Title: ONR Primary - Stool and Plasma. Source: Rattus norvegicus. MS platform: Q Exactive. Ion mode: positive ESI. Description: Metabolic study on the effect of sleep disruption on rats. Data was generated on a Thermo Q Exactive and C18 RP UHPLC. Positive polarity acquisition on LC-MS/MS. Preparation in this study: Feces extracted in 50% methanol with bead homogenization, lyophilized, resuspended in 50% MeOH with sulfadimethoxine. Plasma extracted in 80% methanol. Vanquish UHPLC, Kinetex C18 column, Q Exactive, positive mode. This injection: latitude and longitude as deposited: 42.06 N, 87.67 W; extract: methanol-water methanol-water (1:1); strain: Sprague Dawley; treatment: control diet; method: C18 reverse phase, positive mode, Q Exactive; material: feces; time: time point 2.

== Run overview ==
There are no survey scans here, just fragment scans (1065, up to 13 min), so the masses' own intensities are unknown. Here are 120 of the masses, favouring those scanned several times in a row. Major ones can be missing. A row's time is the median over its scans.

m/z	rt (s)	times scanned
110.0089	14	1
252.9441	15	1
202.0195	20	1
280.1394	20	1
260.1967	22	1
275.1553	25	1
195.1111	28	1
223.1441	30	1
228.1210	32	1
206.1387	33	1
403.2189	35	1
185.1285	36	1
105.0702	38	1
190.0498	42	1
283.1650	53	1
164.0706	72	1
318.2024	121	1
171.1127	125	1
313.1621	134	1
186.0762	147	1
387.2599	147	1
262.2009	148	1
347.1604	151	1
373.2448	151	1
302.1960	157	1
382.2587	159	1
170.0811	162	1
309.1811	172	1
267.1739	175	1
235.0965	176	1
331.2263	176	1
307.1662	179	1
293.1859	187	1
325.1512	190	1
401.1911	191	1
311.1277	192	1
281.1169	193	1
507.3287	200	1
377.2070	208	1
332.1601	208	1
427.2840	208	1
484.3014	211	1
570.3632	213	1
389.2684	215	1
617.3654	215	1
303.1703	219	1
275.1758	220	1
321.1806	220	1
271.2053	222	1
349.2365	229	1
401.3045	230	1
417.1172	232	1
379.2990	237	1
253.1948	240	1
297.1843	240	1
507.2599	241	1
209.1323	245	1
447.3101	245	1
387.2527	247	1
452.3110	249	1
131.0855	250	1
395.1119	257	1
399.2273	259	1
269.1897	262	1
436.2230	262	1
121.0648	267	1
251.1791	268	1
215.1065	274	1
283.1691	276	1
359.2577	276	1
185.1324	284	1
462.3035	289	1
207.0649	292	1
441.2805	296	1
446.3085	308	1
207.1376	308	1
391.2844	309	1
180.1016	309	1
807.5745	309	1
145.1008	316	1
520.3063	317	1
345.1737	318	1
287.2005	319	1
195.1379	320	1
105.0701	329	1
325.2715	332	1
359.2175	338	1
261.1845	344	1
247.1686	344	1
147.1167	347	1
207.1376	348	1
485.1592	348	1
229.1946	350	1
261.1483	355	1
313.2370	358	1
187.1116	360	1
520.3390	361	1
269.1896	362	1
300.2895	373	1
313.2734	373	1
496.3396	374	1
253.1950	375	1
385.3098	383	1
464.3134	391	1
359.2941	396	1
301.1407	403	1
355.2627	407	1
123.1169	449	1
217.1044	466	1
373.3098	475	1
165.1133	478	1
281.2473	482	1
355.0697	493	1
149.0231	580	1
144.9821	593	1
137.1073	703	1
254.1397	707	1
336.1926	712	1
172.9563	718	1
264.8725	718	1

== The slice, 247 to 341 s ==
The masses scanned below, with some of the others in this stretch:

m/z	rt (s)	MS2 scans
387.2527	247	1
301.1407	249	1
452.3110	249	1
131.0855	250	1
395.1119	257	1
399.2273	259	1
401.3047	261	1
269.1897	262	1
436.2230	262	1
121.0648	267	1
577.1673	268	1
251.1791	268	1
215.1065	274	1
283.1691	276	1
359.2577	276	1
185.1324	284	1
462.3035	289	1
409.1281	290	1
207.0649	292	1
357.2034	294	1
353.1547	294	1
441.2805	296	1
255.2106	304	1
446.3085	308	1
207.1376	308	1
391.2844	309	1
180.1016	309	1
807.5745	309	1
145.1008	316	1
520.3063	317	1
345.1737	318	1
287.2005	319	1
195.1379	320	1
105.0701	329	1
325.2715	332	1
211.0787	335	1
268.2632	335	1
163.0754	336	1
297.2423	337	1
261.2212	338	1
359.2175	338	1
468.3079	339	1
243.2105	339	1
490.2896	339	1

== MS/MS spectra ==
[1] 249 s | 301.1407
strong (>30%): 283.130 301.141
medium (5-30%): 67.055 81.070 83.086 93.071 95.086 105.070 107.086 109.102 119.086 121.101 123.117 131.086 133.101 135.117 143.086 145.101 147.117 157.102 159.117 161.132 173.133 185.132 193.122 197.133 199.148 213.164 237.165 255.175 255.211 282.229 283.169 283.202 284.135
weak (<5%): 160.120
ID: Fragment formulas: 283.130 C16H20NaO3+, 147.117 C11H15+, 109.102 C8H13+. Likely formula C16H22O4 ([M+Na]+, ion C16H22NaO4+).

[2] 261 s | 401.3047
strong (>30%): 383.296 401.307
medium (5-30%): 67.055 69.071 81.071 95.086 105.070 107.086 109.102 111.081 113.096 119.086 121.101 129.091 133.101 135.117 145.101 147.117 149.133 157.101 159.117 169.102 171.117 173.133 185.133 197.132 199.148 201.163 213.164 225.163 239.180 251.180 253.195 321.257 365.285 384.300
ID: Assigned product ions: 383.296 C26H39O2+, 95.086 C7H11+. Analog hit: Alfaxalone | CC(=O)C1CCC2C3CCC4CC(O)CCC4(C)C3C(=O)CC12C | [M+H]+ | delta +68.0626 | +C5H8. So [M+H]+ of C26H40O3. The link is tentative.

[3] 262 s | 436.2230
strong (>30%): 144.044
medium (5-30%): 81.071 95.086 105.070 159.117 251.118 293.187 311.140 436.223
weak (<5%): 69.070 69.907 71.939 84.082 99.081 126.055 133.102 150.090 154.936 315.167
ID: Fragments: 311.140 C18H19N2O3+, 293.187 C16H25N2O3+, 251.118 C16H15N2O+, 144.044 C9H6NO+, 95.086 C7H11+, 81.071 C6H9+. Ion formula C25H30N3O4+; adduct and structure open. Class: Indoles and derivatives.

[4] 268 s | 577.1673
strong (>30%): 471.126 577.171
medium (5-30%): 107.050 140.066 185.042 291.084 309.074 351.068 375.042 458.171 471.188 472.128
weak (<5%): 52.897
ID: Fragments: 471.126 C22H24NaO10+, 309.074 C16H14NaO5+, 185.042 C6H10NaO5+. Ion formula probably C29H30NaO11+.

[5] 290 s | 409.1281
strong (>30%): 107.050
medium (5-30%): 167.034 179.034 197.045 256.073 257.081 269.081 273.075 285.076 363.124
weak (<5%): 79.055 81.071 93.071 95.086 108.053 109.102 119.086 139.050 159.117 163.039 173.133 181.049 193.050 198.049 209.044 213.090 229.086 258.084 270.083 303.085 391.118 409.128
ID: Assigned ions: 363.124 C22H19O5+, 269.081 C16H13O4+, 257.081 C15H13O4+, 197.045 C9H9O5+, 179.034 C9H7O4+, 107.050 C7H7O+. Likely formula C23H20O7 ([M+H]+, ion C23H21O7+).

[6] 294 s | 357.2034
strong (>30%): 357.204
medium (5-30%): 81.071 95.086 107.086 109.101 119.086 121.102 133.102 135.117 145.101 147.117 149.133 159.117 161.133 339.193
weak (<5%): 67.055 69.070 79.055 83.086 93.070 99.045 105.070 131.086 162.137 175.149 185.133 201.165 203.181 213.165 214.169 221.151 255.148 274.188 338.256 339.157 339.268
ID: Fragment formulas: 147.117 C11H15+, 95.086 C7H11+. Likely formula C20H30O4 ([M+Na]+, ion C20H30NaO4+).

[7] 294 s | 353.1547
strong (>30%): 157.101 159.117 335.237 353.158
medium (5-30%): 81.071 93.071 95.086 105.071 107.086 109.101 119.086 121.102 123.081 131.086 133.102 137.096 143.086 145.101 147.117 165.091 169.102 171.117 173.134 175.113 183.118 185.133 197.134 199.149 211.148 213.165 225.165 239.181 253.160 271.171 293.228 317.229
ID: Fragments with one fitting formula: 159.117 C12H15+, 157.101 C12H13+, 145.101 C11H13+, 131.086 C10H11+, 95.086 C7H11+. Formula: undetermined. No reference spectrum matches.

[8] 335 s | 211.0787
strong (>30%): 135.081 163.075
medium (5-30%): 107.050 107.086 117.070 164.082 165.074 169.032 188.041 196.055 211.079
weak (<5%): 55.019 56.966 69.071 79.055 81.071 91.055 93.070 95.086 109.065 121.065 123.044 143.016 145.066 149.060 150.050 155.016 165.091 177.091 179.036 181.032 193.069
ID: Ion formula C11H15O2S+; adduct and structure open.

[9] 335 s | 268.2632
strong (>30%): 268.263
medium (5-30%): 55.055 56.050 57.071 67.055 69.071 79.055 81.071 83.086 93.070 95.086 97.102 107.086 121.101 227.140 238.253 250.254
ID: Fragment formulas: 250.254 C17H32N+, 238.253 C16H32N+, 95.086 C7H11+, 69.071 C5H9+. Ion formula C17H34NO+; adduct and structure open.

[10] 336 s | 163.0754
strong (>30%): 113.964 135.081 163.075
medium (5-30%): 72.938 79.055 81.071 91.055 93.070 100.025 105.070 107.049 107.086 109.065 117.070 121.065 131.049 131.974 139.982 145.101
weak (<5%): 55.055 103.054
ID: Fragments: 135.081 C9H11O+, 107.086 C8H11+, 93.070 C7H9+. Ion formula C10H11O2+; adduct and structure open.

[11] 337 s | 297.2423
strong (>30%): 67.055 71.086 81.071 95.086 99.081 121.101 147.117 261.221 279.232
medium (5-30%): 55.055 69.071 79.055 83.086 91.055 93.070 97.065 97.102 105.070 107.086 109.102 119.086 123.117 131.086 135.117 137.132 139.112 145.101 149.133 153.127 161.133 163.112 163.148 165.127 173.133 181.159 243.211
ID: Assigned ions: 279.232 C18H31O2+, 99.081 C6H11O+, 71.086 C5H11+. Ion formula C18H33O3+; adduct and structure open.

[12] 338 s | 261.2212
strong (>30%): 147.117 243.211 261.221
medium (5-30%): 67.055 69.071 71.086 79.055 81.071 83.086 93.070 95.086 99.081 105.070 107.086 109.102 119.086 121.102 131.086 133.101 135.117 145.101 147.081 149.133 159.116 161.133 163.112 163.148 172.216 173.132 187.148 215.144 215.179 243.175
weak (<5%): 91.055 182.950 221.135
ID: Fragments: 243.211 C18H27+, 147.117 C11H15+, 93.070 C7H9+. Ion formula C18H29O+; adduct and structure open. Class: Fatty Acyls.

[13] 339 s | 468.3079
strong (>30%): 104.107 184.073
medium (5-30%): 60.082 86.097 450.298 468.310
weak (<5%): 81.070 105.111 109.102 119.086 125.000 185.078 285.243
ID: Fragments: 184.073 C5H15NO4P+, 104.107 C5H14NO+, 86.097 C5H12N+, 60.082 C3H10N+. Fragments are those of a lysophosphatidylcholine. Mass fits LPC 14:0, C22H46NO7P, as [M+H]+. Branching and the place of the chain on the backbone are not determined.

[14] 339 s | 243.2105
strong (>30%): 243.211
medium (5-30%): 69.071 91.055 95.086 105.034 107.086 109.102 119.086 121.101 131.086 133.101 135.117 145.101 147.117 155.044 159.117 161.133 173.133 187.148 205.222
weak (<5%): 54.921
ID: Peaks explained: 173.133 C13H17+, 161.133 C12H17+, 145.101 C11H13+, 131.086 C10H11+. Ion formula C18H27+; adduct and structure open.
Ranked candidates for C18H28O [M+H-H2O]+:
- CCC=CCC=CCC=CC=CC(O)CC=CCC (in silico), p=0.04
- CCC=CCC=CC=CC(O)CC=CCC=CCC (in silico), p=0.03
- CCC=CCC=CCC=CCC=CC=CC(O)CC (in silico), p=0.03
- not listed, p=0.90

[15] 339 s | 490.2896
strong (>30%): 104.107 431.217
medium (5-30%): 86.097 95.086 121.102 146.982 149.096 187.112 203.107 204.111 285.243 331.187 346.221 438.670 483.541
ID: Elutes with scan 13, and together they fit one molecule, C22H46NO7P, as [M+H]+ there and [M+Na]+ here. Assigned product ions: 431.217 C19H37NaO7P+, 104.107 C5H14NO+, 86.097 C5H12N+. C22H46NO7P, [M+Na]+: LPC 14:0 or an isomer (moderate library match). (lysophosphatidylcholine)

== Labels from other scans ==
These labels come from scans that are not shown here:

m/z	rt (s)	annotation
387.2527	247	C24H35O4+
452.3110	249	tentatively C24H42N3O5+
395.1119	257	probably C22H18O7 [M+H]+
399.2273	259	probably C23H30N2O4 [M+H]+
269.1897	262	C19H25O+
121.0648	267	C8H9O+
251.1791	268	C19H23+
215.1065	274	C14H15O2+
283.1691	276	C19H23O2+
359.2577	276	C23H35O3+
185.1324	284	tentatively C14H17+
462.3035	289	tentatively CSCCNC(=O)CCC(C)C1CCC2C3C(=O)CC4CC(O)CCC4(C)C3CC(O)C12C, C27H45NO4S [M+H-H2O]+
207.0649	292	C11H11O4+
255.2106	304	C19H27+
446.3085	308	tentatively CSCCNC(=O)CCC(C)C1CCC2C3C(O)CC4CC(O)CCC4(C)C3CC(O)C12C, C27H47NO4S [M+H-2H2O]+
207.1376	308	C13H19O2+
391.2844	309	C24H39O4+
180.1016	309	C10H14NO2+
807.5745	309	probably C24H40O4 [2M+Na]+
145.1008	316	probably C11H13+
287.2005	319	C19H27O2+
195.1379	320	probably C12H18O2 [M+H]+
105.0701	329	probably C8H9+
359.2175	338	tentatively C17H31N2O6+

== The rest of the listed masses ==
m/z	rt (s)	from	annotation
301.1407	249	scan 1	probably C16H22O4 [M+Na]+
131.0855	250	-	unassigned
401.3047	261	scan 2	probably C26H40O3 [M+H]+
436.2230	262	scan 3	C25H30N3O4+
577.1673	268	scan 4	tentatively C29H30NaO11+
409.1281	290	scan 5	probably C23H20O7 [M+H]+
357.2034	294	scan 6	probably C20H30O4 [M+Na]+
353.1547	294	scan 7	unassigned
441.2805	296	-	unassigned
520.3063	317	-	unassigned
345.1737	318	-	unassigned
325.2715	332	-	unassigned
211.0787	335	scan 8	C11H15O2S+
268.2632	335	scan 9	C17H34NO+
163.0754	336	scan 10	C10H11O2+
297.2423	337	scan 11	C18H33O3+
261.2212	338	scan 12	C18H29O+
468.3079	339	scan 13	LPC 14:0, C22H46NO7P [M+H]+
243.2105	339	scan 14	C18H27+
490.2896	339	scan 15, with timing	probably [M+Na]+ of the molecule that gives 468.3079 (LPC 14:0)

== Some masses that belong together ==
- At 339 s, 2 masses probably come from one molecule, LPC 14:0 (C22H46NO7P): 468.3079 [M+H]+ and 490.2896 [M+Na]+.